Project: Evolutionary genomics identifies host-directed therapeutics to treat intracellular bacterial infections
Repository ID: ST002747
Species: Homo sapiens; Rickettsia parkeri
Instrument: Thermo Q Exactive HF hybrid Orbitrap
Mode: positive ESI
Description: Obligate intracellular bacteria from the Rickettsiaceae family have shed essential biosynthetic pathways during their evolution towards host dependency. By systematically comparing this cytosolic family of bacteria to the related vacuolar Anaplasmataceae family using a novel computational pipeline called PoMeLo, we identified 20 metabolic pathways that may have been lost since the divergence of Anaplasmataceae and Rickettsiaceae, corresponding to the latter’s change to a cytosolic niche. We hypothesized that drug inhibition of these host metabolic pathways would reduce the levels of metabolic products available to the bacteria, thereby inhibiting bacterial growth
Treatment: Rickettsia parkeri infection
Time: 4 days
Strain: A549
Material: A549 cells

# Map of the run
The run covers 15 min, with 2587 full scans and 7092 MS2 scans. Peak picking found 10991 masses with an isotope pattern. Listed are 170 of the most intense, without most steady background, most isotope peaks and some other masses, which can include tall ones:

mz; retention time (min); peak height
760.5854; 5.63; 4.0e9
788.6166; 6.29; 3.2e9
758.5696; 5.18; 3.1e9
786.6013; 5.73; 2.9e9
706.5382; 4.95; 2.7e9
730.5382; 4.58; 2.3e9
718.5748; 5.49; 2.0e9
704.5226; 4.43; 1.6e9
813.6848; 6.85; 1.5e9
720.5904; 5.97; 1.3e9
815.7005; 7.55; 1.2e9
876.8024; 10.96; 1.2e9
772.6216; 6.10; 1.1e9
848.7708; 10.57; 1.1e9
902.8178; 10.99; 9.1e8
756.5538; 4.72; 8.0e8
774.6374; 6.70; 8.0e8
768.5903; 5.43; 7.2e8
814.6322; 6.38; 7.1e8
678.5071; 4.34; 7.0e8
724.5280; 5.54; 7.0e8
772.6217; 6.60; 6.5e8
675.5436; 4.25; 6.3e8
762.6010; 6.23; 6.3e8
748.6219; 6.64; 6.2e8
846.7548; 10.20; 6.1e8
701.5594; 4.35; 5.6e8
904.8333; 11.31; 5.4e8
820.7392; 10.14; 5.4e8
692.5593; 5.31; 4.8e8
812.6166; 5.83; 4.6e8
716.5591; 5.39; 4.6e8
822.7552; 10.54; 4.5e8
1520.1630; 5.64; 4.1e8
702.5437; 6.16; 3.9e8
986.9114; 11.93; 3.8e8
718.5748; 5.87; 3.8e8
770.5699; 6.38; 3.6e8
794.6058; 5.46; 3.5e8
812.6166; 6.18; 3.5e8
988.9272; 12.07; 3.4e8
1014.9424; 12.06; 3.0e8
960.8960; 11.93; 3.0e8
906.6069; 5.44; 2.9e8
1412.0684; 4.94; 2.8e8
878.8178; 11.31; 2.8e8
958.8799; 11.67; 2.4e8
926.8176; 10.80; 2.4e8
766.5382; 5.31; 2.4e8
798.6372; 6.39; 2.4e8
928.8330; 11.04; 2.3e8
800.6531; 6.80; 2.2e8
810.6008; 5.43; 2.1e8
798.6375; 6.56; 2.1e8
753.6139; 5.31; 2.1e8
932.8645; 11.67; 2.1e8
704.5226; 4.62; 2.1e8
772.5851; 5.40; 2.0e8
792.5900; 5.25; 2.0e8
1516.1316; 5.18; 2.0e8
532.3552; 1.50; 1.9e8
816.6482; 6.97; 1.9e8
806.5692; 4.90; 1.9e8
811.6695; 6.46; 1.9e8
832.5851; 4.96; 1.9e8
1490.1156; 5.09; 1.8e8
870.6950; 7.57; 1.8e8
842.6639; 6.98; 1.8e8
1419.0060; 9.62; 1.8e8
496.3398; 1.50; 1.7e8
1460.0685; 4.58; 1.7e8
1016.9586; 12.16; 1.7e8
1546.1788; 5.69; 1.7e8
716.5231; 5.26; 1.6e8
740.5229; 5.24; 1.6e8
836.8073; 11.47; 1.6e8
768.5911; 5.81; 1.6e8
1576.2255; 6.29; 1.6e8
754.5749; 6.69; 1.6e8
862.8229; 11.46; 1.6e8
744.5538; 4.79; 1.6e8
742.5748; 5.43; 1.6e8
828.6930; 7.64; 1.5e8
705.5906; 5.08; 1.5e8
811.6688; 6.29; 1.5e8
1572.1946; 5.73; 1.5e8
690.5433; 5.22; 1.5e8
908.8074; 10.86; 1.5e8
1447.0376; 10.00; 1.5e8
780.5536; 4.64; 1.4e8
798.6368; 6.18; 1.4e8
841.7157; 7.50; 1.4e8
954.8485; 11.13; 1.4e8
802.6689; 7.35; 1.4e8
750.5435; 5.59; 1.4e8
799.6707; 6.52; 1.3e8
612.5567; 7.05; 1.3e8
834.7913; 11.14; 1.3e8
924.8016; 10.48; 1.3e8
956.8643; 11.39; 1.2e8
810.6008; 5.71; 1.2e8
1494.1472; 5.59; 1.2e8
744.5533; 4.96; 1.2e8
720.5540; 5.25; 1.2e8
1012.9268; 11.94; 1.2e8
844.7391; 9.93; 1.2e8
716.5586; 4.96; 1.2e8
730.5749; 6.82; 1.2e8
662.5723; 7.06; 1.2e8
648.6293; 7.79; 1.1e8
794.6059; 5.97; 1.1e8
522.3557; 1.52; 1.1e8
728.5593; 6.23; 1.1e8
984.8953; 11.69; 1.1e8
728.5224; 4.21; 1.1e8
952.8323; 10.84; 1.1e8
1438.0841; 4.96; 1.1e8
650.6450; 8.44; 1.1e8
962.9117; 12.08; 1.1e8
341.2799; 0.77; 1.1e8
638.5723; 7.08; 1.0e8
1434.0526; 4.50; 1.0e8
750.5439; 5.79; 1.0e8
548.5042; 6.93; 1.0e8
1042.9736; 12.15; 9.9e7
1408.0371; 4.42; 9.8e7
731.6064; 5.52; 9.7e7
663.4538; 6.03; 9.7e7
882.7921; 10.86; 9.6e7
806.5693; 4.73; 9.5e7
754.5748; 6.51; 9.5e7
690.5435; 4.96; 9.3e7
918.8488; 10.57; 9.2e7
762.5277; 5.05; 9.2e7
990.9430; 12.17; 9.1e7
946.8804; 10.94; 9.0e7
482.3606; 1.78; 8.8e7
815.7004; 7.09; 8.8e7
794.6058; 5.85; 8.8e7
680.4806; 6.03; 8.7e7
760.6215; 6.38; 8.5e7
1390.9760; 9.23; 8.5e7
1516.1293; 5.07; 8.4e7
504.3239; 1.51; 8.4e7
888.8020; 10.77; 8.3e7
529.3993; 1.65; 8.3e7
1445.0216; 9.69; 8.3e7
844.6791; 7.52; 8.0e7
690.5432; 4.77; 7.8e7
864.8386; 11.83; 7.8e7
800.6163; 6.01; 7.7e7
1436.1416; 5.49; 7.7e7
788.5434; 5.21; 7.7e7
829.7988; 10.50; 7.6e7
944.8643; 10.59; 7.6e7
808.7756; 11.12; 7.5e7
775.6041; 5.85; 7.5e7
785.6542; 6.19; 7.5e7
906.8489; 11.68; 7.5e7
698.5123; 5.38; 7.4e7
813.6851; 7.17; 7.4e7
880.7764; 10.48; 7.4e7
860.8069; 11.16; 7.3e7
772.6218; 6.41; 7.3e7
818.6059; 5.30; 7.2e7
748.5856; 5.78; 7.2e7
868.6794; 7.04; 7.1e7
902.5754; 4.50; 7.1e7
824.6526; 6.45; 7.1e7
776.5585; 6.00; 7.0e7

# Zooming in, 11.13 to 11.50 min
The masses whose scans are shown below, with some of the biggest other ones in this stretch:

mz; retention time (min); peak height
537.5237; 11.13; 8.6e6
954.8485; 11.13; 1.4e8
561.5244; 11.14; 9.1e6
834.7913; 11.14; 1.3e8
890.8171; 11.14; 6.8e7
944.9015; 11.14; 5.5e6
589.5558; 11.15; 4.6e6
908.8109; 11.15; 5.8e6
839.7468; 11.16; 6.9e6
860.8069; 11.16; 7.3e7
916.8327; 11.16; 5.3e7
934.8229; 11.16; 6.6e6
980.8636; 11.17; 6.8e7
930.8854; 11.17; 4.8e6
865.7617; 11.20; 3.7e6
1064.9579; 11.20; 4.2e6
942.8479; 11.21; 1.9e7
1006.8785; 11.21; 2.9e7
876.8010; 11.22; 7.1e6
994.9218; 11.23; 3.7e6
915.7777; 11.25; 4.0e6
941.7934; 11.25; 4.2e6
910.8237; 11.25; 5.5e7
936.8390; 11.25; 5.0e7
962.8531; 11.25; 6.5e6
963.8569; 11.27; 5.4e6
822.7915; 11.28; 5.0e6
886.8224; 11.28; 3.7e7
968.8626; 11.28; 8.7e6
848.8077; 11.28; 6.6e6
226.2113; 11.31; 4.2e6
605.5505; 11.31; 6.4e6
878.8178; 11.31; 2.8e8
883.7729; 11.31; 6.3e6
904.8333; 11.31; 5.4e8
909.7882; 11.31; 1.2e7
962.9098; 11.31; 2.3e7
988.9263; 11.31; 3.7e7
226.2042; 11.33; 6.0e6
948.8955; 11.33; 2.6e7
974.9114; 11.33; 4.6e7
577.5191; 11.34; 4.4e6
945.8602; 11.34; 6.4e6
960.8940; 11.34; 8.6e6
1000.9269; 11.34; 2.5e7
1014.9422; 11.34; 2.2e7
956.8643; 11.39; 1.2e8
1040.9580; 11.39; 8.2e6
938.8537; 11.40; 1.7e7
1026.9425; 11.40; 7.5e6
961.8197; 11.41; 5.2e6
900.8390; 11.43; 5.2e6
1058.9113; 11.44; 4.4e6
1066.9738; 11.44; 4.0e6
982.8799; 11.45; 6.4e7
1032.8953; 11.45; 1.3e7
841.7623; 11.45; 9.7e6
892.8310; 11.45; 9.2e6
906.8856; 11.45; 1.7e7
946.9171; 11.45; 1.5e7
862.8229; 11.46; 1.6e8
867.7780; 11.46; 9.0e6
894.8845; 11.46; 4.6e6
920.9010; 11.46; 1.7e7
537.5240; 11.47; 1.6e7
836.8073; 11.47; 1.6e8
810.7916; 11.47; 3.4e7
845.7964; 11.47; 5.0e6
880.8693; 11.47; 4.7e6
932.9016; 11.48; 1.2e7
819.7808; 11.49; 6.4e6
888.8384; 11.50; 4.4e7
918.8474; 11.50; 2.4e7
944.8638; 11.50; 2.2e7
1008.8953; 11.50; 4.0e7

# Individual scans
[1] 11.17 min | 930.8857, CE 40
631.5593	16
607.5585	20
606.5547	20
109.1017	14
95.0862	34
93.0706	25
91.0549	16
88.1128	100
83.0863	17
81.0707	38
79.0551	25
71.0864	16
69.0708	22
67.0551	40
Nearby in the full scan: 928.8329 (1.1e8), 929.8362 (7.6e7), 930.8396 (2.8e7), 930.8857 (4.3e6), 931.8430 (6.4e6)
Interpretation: Tentative composition C60H116NO5+. This ion alone may not settle the call. Confidence 0.65. The spectrum may be mixed.
Fragment ions: 67.0551: C5H7+; 69.0708: C5H9+; 71.0864: C5H11+; 79.0551: C6H7+; 81.0707: C6H9+; 83.0863: C6H11+; 88.1128: C5H14N+; 91.0549: C7H7+; 93.0706: C7H9+; 95.0862: C7H11+; 109.1017: C8H13+; 631.5593: C40H73NO4+•

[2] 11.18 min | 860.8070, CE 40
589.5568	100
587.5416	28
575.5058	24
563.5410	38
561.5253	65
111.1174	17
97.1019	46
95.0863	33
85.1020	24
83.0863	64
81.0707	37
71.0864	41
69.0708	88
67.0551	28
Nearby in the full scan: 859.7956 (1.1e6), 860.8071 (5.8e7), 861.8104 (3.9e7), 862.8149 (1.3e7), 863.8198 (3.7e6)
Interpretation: Composition C55H106NO5+; not identified further. Confidence 0.99. Likely class: Glycerolipids.
Fragment ions: 67.0551: C5H7+; 69.0708: C5H9+; 71.0864: C5H11+; 81.0707: C6H9+; 83.0863: C6H11+; 85.1020: C6H13+; 95.0863: C7H11+; 97.1019: C7H13+; 111.1174: C8H15+; 575.5058: C37H67O4+; 587.5416: C39H71O3+

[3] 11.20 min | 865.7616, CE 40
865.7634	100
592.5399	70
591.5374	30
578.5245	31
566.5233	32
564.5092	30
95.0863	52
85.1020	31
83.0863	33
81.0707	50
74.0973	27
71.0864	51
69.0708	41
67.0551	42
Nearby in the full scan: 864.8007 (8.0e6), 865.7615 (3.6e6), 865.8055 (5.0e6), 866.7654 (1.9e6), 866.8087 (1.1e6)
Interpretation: Tentative composition C55H102NaO5+. This ion alone may not settle the call. Confidence 0.83. The spectrum may be mixed.
Fragment ions: 67.0551: C5H7+; 69.0708: C5H9+; 71.0864: C5H11+; 81.0707: C6H9+; 83.0863: C6H11+; 85.1020: C6H13+; 95.0863: C7H11+; 865.7634: C55H102NaO5+ precursor

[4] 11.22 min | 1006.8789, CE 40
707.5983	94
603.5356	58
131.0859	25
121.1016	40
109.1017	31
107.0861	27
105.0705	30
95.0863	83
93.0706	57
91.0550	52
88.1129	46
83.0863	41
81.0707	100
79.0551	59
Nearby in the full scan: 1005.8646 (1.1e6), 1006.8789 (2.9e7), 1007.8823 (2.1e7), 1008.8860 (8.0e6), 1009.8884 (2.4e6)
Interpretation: Composition C65H116NO6+; not identified further. Confidence 0.92. Likely class: Glycerolipids.
Fragment ions: 79.0551: C6H7+; 81.0707: C6H9+; 83.0863: C6H11+; 91.0550: C7H7+; 93.0706: C7H9+; 95.0863: C7H11+; 105.0705: C8H9+; 107.0861: C8H11+; 109.1017: C8H13+; 121.1016: C9H13+; 131.0859: C10H11+

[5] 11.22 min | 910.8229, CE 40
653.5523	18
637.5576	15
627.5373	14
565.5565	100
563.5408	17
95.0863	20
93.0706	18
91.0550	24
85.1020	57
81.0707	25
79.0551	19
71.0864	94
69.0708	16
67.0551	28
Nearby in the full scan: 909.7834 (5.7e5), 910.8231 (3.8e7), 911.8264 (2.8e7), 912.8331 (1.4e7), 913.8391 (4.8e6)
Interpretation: Tentative composition C59H108NO5+. Confidence 0.65.
Fragment ions: 67.0551: C5H7+; 69.0708: C5H9+; 71.0864: C5H11+; 79.0551: C6H7+; 81.0707: C6H9+; 85.1020: C6H13+; 91.0550: C7H7+; 93.0706: C7H9+; 95.0863: C7H11+; 627.5373: C41H71O4+; 637.5576: C43H73O3+

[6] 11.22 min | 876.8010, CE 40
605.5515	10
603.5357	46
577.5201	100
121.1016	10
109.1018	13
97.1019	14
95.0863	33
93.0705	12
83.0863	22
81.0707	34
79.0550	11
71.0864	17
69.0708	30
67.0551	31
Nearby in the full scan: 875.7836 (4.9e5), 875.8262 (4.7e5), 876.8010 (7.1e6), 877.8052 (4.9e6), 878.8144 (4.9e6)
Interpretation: [M+NH4]+ of TG 52:2, C55H102O6 (rule-based lipid annotation).
Fragment ions: 67.0551: C5H7+; 69.0708: C5H9+; 71.0864: C5H11+; 79.0550: C6H7+; 81.0707: C6H9+; 83.0863: C6H11+; 93.0705: C7H9+; 95.0863: C7H11+; 97.1019: C7H13+; 109.1018: C8H13+; 121.1016: C9H13+

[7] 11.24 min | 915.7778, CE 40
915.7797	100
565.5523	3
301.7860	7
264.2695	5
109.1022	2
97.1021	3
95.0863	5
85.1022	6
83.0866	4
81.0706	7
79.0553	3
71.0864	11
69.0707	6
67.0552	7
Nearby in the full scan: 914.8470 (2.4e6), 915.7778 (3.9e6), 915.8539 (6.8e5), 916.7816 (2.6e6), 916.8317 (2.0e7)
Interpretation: Tentative composition C59H104NaO5+. This ion alone may not settle the call. Confidence 0.71.
Fragment ions: 67.0552: C5H7+; 69.0707: C5H9+; 71.0864: C5H11+; 79.0553: C6H7+; 81.0706: C6H9+; 83.0866: C6H11+; 85.1022: C6H13+; 95.0863: C7H11+; 97.1021: C7H13+; 109.1022: C8H13+; 915.7797: C59H104NaO5+ precursor

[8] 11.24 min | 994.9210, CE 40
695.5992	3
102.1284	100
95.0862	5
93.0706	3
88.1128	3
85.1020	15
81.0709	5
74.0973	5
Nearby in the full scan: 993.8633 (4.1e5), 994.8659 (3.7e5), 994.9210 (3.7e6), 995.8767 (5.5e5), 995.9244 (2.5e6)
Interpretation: Tentative composition C65H120NO5+. This ion alone may not settle the call. Confidence 0.58.
Fragment ions: 74.0973: C4H12N+; 81.0709: C6H9+; 85.1020: C6H13+; 95.0862: C7H11+; 102.1284: C6H16N+

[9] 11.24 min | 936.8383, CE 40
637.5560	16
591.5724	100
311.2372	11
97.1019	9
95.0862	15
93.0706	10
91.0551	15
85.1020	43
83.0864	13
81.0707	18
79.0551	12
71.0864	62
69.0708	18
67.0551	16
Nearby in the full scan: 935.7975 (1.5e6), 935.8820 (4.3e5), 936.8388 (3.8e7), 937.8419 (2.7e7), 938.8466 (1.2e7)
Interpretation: Tentative composition C61H110NO5+. Confidence 0.78.
Fragment ions: 67.0551: C5H7+; 69.0708: C5H9+; 71.0864: C5H11+; 79.0551: C6H7+; 81.0707: C6H9+; 83.0864: C6H11+; 85.1020: C6H13+; 91.0551: C7H7+; 93.0706: C7H9+; 95.0862: C7H11+; 97.1019: C7H13+

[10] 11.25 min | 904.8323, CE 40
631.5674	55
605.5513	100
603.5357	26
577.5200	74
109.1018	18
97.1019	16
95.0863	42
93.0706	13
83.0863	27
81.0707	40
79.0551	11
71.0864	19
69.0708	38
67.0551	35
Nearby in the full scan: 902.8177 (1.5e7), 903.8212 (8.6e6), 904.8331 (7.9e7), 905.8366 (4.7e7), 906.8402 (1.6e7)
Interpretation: Lipid: TG 54:2 (C57H106O6, [M+NH4]+). Sum composition; the individual chains are not resolved.
Fragment ions: 67.0551: C5H7+; 69.0708: C5H9+; 71.0864: C5H11+; 79.0551: C6H7+; 81.0707: C6H9+; 83.0863: C6H11+; 93.0706: C7H9+; 95.0863: C7H11+; 97.1019: C7H13+; 109.1018: C8H13+

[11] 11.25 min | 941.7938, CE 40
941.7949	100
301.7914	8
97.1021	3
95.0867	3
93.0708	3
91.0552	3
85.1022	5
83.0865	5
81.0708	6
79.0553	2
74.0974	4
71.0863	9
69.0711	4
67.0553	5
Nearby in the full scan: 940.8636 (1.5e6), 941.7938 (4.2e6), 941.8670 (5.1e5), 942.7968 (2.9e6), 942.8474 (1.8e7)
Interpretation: Tentative composition C61H106NaO5+.
Fragment ions: 67.0553: C5H7+; 69.0711: C5H9+; 71.0863: C5H11+; 79.0553: C6H7+; 81.0708: C6H9+; 83.0865: C6H11+; 85.1022: C6H13+; 91.0552: C7H7+; 93.0708: C7H9+; 95.0867: C7H11+; 97.1021: C7H13+; 941.7949: C61H106NaO5+ precursor

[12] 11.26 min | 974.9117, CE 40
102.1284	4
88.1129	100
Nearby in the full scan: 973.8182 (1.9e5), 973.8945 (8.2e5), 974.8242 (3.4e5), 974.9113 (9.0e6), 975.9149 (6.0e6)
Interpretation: Tentative composition C62H120NO6+. Confidence 0.82.

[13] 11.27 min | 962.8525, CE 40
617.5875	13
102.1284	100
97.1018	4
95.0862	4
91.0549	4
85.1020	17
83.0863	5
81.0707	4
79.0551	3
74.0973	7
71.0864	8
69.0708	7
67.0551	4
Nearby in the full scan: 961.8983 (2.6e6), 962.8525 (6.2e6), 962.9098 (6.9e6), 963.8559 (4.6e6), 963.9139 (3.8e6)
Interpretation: Tentative composition C63H112NO5+. Confidence 0.68. The spectrum may be mixed.
Fragment ions: 67.0551: C5H7+; 69.0708: C5H9+; 71.0864: C5H11+; 81.0707: C6H9+; 83.0863: C6H11+; 85.1020: C6H13+

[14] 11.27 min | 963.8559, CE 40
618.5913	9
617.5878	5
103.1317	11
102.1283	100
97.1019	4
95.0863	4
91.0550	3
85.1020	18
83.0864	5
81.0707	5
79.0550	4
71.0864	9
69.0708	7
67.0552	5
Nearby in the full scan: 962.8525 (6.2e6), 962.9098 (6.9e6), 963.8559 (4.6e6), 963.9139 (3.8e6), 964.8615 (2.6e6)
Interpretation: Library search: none. Formula: undetermined. By mass alone: 102.1283 C6H16N+, 85.1020 C6H13+, 81.0707 C6H9+, 71.0864 C5H11+, 69.0708 C5H9+.

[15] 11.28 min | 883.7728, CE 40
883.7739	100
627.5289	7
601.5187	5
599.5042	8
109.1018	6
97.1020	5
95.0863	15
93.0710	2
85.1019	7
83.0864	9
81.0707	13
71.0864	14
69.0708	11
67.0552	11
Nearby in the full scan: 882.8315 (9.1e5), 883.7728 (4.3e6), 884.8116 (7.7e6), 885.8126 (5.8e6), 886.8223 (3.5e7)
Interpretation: Ion C55H104NaO6+, likely [M+Na]+ of C55H104O6; structure open. Confidence 0.93. Likely class: Glycerolipids.
Fragment ions: 67.0552: C5H7+; 69.0708: C5H9+; 71.0864: C5H11+; 81.0707: C6H9+; 83.0864: C6H11+; 85.1019: C6H13+; 93.0710: C7H9+; 95.0863: C7H11+; 97.1020: C7H13+; 109.1018: C8H13+; 599.5042: C37H68NaO4+; 601.5187: C37H70NaO4+; 883.7739: C55H104NaO6+ precursor

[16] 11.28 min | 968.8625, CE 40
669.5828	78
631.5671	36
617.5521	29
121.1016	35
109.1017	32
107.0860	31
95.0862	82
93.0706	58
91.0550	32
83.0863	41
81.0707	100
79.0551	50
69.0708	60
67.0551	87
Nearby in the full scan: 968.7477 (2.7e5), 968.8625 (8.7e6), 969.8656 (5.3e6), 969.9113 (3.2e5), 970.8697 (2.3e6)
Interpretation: Tentative composition C60H115NNaO6+. This ion alone may not settle the call. Confidence 0.75.
Fragment ions: 67.0551: C5H7+; 69.0708: C5H9+; 79.0551: C6H7+; 81.0707: C6H9+; 83.0863: C6H11+; 91.0550: C7H7+; 93.0706: C7H9+; 95.0862: C7H11+; 107.0860: C8H11+; 109.1017: C8H13+; 121.1016: C9H13+; 617.5521: C38H74NaO4+; 631.5671: C39H76NaO4+; 669.5828: C42H78NaO4+

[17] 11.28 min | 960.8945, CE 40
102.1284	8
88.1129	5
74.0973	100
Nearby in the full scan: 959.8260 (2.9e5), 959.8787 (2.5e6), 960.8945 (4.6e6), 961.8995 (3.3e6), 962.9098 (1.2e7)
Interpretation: Composition C61H118NO6+; not identified further. Confidence 0.92.

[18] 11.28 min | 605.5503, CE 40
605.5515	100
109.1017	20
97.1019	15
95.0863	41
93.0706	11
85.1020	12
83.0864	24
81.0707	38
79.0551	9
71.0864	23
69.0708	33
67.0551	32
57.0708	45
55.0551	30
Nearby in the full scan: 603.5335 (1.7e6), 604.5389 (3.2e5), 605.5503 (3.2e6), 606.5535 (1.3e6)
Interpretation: Composition C39H73O4+; not identified further. Confidence 1.00. Likely class: Glycerolipids.
Fragment ions: 55.0551: C4H7+; 57.0708: C4H9+; 67.0551: C5H7+; 69.0708: C5H9+; 71.0864: C5H11+; 79.0551: C6H7+; 81.0707: C6H9+; 83.0864: C6H11+; 85.1020: C6H13+; 93.0706: C7H9+; 95.0863: C7H11+; 97.1019: C7H13+; 109.1017: C8H13+; 605.5515: C39H73O4+ precursor

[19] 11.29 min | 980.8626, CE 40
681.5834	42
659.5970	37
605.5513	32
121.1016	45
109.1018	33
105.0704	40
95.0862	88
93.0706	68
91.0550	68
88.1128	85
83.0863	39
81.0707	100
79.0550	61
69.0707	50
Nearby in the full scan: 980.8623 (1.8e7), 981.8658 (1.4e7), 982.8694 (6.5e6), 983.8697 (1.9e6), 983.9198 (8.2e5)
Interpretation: Composition C63H114NO6+; not identified further. Confidence 0.92. Likely class: Glycerolipids.
Fragment ions: 69.0707: C5H9+; 79.0550: C6H7+; 81.0707: C6H9+; 83.0863: C6H11+; 91.0550: C7H7+; 93.0706: C7H9+; 95.0862: C7H11+; 105.0704: C8H9+; 109.1018: C8H13+; 121.1016: C9H13+

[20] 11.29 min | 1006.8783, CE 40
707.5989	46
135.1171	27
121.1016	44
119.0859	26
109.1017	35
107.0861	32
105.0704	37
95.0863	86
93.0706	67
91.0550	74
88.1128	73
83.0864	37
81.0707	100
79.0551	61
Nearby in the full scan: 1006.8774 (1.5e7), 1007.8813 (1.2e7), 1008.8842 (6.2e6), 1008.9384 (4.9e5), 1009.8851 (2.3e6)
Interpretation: Composition C65H116NO6+; not identified further. Confidence 0.92. Likely class: Glycerolipids.
Fragment ions: 79.0551: C6H7+; 81.0707: C6H9+; 83.0864: C6H11+; 91.0550: C7H7+; 93.0706: C7H9+; 95.0863: C7H11+; 105.0704: C8H9+; 107.0861: C8H11+; 109.1017: C8H13+; 119.0859: C9H11+; 121.1016: C9H13+; 135.1171: C10H15+

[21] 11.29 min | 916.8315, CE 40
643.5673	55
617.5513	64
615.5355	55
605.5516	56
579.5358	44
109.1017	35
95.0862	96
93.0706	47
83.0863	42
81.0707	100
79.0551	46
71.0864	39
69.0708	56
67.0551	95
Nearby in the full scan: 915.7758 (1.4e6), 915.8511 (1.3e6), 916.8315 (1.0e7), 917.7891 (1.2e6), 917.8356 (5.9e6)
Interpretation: Composition C58H110NO6+; not identified further. Confidence 1.00. Likely class: Glycerolipids.
Fragment ions: 67.0551: C5H7+; 69.0708: C5H9+; 71.0864: C5H11+; 79.0551: C6H7+; 81.0707: C6H9+; 83.0863: C6H11+; 93.0706: C7H9+; 95.0862: C7H11+; 109.1017: C8H13+

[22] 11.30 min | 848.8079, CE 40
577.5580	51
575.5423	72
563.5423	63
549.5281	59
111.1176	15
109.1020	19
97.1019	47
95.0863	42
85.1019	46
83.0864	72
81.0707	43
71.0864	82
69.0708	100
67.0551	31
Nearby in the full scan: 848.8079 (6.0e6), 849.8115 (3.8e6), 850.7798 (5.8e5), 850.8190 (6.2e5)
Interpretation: Tentative composition C54H106NO5+.
Fragment ions: 67.0551: C5H7+; 69.0708: C5H9+; 71.0864: C5H11+; 81.0707: C6H9+; 83.0864: C6H11+; 85.1019: C6H13+; 95.0863: C7H11+; 97.1019: C7H13+; 109.1020: C8H13+; 111.1176: C8H15+; 549.5281: C36H69O3+; 563.5423: C37H71O3+; 575.5423: C38H71O3+; 577.5580: C38H73O3+

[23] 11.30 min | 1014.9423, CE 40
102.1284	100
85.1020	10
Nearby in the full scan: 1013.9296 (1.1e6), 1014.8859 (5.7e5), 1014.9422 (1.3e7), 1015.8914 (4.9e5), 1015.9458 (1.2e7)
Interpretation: Composition C65H124NO6+; not identified further. Confidence 0.91. Likely class: Glycerolipids.
Fragment ions: 85.1020: C6H13+

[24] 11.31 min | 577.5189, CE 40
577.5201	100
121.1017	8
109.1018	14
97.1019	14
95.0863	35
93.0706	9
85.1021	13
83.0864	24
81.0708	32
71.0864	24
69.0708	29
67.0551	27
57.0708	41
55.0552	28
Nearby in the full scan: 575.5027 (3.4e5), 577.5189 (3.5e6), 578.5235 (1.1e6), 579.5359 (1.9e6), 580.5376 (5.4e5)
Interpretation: Composition C37H69O4+; not identified further. Confidence 1.00. Likely class: Glycerolipids.
Fragment ions: 55.0552: C4H7+; 57.0708: C4H9+; 67.0551: C5H7+; 69.0708: C5H9+; 71.0864: C5H11+; 81.0708: C6H9+; 83.0864: C6H11+; 85.1021: C6H13+; 93.0706: C7H9+; 95.0863: C7H11+; 97.1019: C7H13+; 109.1018: C8H13+; 121.1017: C9H13+; 577.5201: C37H69O4+ precursor

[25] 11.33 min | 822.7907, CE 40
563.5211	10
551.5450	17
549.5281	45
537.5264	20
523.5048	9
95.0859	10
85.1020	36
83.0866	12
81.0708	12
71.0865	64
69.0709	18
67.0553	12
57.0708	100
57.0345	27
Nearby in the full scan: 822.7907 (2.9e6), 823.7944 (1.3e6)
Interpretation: Tentative composition C52H104NO5+.
Fragment ions: 57.0345: C3H5O+; 57.0708: C4H9+; 67.0553: C5H7+; 69.0709: C5H9+; 71.0865: C5H11+; 81.0708: C6H9+; 83.0866: C6H11+; 85.1020: C6H13+; 95.0859: C7H11+; 537.5264: C35H69O3+; 549.5281: C36H69O3+; 551.5450: C36H71O3+

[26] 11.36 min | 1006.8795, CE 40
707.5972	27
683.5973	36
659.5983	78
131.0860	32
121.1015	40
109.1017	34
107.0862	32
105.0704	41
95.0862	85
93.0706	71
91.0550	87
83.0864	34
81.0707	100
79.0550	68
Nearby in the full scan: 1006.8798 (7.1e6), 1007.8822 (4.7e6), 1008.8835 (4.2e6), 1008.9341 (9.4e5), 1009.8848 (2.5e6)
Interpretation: Composition C65H116NO6+; not identified further. Confidence 0.92. Likely class: Glycerolipids.
Fragment ions: 79.0550: C6H7+; 81.0707: C6H9+; 83.0864: C6H11+; 91.0550: C7H7+; 93.0706: C7H9+; 95.0862: C7H11+; 105.0704: C8H9+; 107.0862: C8H11+; 109.1017: C8H13+; 121.1015: C9H13+; 131.0860: C10H11+

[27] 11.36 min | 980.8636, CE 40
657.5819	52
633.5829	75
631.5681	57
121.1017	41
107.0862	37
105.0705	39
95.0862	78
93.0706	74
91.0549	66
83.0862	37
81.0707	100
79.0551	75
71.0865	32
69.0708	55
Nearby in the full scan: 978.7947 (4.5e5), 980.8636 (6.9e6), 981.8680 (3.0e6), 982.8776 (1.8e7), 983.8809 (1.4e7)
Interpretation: Composition C63H114NO6+; not identified further. Confidence 0.92. Likely class: Glycerolipids.
Fragment ions: 69.0708: C5H9+; 71.0865: C5H11+; 79.0551: C6H7+; 81.0707: C6H9+; 83.0862: C6H11+; 91.0549: C7H7+; 93.0706: C7H9+; 95.0862: C7H11+; 105.0705: C8H9+; 107.0862: C8H11+; 121.1017: C9H13+; 631.5681: C41H75O4+

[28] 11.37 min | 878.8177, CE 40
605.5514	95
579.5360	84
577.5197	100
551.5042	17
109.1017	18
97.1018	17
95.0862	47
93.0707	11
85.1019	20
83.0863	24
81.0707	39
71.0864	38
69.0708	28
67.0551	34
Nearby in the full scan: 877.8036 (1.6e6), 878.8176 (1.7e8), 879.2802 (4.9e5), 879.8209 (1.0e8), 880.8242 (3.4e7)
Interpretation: Elutes with scan 15, and the two masses fit one molecule, C55H104O6, as [M+Na]+ there and [M+NH4]+ here. [M+NH4]+ of TG 52:1, C55H104O6 (rule-based lipid annotation). Only the total of carbons and double bonds is known.
Fragment ions: 67.0551: C5H7+; 69.0708: C5H9+; 71.0864: C5H11+; 81.0707: C6H9+; 83.0863: C6H11+; 85.1019: C6H13+; 93.0707: C7H9+; 95.0862: C7H11+; 97.1018: C7H13+; 109.1017: C8H13+

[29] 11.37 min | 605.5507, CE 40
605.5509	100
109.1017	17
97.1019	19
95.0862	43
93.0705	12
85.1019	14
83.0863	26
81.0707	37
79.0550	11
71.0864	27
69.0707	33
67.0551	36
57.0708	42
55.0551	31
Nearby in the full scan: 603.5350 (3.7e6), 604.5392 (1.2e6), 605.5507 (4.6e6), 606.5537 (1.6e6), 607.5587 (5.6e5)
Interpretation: Composition C39H73O4+; not identified further. Confidence 1.00. Likely class: Glycerolipids.
Fragment ions: 55.0551: C4H7+; 57.0708: C4H9+; 67.0551: C5H7+; 69.0707: C5H9+; 71.0864: C5H11+; 79.0550: C6H7+; 81.0707: C6H9+; 83.0863: C6H11+; 85.1019: C6H13+; 93.0705: C7H9+; 95.0862: C7H11+; 97.1019: C7H13+; 109.1017: C8H13+; 605.5509: C39H73O4+ precursor

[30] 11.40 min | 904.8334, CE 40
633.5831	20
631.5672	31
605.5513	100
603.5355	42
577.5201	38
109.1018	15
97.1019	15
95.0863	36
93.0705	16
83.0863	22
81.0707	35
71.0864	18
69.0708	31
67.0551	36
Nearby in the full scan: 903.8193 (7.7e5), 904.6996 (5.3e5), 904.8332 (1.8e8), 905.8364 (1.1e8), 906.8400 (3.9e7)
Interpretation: [M+NH4]+ of TG 54:2, C57H106O6 (rule-based lipid annotation). Only the total of carbons and double bonds is known.
Fragment ions: 67.0551: C5H7+; 69.0708: C5H9+; 71.0864: C5H11+; 81.0707: C6H9+; 83.0863: C6H11+; 93.0705: C7H9+; 95.0863: C7H11+; 97.1019: C7H13+; 109.1018: C8H13+

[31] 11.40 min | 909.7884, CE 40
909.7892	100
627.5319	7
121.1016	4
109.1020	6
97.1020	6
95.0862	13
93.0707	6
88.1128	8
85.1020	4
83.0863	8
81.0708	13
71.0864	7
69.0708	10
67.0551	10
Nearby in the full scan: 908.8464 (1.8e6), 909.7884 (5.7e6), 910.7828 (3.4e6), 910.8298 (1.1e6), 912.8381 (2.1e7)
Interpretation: Comes out with scan 10, and together they fit one molecule, C57H106O6, as [M+NH4]+ there and [M+Na]+ here. The ion is then C57H106NaO6+.
Fragment ions: 67.0551: C5H7+; 69.0708: C5H9+; 71.0864: C5H11+; 81.0708: C6H9+; 83.0863: C6H11+; 85.1020: C6H13+; 93.0707: C7H9+; 95.0862: C7H11+; 97.1020: C7H13+; 109.1020: C8H13+; 121.1016: C9H13+; 909.7892: C57H106NaO6+ precursor

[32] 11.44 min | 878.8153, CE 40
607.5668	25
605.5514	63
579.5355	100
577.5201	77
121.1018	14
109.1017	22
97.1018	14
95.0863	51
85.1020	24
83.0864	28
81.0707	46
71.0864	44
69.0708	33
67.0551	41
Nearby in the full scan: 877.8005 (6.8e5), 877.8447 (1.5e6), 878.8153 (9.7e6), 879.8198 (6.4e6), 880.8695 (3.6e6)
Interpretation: Elutes with scan 15, and together they fit one molecule, C55H104O6, as [M+Na]+ there and [M+NH4]+ here. [M+NH4]+ of TG 52:1, C55H104O6 (rule-based lipid annotation).
Fragment ions: 67.0551: C5H7+; 69.0708: C5H9+; 71.0864: C5H11+; 81.0707: C6H9+; 83.0864: C6H11+; 85.1020: C6H13+; 95.0863: C7H11+; 97.1018: C7H13+; 109.1017: C8H13+; 121.1018: C9H13+

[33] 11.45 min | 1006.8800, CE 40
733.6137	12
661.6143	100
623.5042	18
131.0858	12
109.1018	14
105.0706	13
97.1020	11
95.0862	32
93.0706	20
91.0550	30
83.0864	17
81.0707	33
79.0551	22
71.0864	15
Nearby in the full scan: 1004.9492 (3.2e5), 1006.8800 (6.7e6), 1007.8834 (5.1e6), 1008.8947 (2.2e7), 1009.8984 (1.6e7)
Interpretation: Level 3: TG 62:7 | C65H112O6 | [M+NH4]+. Only the total of carbons and double bonds is known.
Fragment ions: 71.0864: C5H11+; 79.0551: C6H7+; 81.0707: C6H9+; 83.0864: C6H11+; 91.0550: C7H7+; 93.0706: C7H9+; 95.0862: C7H11+; 97.1020: C7H13+; 105.0706: C8H9+; 109.1018: C8H13+; 131.0858: C10H11+

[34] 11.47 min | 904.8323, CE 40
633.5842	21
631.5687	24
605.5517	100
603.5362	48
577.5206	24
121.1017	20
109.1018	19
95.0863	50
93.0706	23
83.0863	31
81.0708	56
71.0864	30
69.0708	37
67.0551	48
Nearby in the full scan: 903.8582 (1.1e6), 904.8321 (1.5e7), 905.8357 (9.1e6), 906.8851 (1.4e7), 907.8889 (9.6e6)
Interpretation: [M+NH4]+ of TG 54:2, C57H106O6 (rule-based lipid annotation). Sum composition; the individual chains are not resolved.
Fragment ions: 67.0551: C5H7+; 69.0708: C5H9+; 71.0864: C5H11+; 81.0708: C6H9+; 83.0863: C6H11+; 93.0706: C7H9+; 95.0863: C7H11+; 109.1018: C8H13+; 121.1017: C9H13+; 631.5687: C41H75O4+; 633.5842: C41H77O4+

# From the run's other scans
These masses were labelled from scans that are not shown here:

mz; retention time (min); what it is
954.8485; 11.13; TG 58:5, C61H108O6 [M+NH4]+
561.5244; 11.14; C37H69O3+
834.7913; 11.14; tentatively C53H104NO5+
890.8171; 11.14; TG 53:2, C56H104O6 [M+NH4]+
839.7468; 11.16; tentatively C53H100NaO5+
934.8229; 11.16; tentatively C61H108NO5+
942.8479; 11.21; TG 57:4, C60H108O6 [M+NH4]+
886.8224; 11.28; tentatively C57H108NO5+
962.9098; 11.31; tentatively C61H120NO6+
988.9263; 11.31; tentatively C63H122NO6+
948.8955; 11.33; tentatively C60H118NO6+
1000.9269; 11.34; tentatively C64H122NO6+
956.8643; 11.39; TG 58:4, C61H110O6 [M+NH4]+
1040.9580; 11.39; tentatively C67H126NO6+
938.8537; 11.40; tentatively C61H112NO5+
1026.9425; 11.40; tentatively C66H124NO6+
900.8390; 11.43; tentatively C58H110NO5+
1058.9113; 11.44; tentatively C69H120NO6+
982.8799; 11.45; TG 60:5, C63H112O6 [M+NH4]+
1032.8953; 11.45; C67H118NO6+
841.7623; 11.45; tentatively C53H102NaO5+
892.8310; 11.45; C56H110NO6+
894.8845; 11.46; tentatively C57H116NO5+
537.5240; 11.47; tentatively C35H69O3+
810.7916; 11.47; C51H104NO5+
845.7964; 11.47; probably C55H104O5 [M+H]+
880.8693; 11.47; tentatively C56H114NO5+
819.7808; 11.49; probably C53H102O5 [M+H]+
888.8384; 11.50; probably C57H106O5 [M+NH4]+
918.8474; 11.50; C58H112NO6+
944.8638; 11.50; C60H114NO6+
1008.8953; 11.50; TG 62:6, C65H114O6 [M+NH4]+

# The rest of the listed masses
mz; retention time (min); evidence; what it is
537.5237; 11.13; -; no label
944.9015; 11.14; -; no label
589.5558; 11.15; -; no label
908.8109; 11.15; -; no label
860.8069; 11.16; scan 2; C55H106NO5+
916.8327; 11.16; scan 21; C58H110NO6+
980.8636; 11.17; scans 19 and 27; C63H114NO6+
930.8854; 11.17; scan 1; tentatively C60H116NO5+ (the spectrum may be mixed)
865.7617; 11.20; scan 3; tentatively C55H102NaO5+ (the spectrum may be mixed)
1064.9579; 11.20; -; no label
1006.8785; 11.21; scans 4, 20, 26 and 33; TG 62:7, C65H112O6 [M+NH4]+
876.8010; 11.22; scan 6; TG 52:2, C55H102O6 [M+NH4]+
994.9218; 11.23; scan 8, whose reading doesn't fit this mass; no label
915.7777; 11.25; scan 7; tentatively C59H104NaO5+
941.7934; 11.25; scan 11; tentatively C61H106NaO5+
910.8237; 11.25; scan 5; tentatively C59H108NO5+
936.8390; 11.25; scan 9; tentatively C61H110NO5+
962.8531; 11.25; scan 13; tentatively C63H112NO5+ (the spectrum may be mixed)
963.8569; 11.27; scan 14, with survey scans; probably an isotope peak of 962.8531
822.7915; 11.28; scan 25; tentatively C52H104NO5+
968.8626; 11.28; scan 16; tentatively C60H115NNaO6+
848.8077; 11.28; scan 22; tentatively C54H106NO5+
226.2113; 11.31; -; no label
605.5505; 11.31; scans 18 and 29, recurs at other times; C39H73O4+ (perhaps background, or a peak's tail)
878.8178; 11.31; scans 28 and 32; TG 52:1, C55H104O6 [M+NH4]+
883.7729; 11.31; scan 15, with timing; probably [M+Na]+ of the molecule that gives 878.8178 (TG 52:1)
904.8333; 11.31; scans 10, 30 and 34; TG 54:2, C57H106O6 [M+NH4]+
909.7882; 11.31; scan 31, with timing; probably [M+Na]+ of the molecule that gives 904.8333 (TG 54:2)
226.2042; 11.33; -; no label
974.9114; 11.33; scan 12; tentatively C62H120NO6+
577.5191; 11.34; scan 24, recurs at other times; C37H69O4+ (perhaps background, or a peak's tail)
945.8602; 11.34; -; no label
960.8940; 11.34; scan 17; C61H118NO6+
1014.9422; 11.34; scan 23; C65H124NO6+
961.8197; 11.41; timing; probably [M+Na]+ of the molecule that gives 956.8643 (TG 58:4)
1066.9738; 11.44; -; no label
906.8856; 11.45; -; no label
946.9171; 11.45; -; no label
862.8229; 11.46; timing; probably [M+NH4]+ of the molecule that gives 845.7964 (C55H104O5)
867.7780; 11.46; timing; probably [M+Na]+ of the molecule that gives 845.7964 (C55H104O5)
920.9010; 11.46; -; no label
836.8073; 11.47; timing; probably [M+NH4]+ of the molecule that gives 819.7808 (C53H102O5)
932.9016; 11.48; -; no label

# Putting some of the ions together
- At 11.31 min, 2 masses probably come from one molecule, TG 54:2 (C57H106O6): 904.8333 [M+NH4]+ and 909.7882 [M+Na]+.
- At 11.31 min, 2 masses probably come from one molecule, TG 52:1 (C55H104O6): 878.8178 [M+NH4]+ and 883.7729 [M+Na]+.
- At 11.39 min, 2 masses probably come from one molecule, TG 58:4 (C61H110O6): 956.8643 [M+NH4]+ and 961.8197 [M+Na]+.
- At 11.47 min, 3 masses probably come from one molecule, C55H104O5: 845.7964 [M+H]+, 867.7780 [M+Na]+ and 862.8229 [M+NH4]+.
- At 11.49 min, 2 masses probably come from one molecule, C53H102O5: 819.7808 [M+H]+ and 836.8073 [M+NH4]+.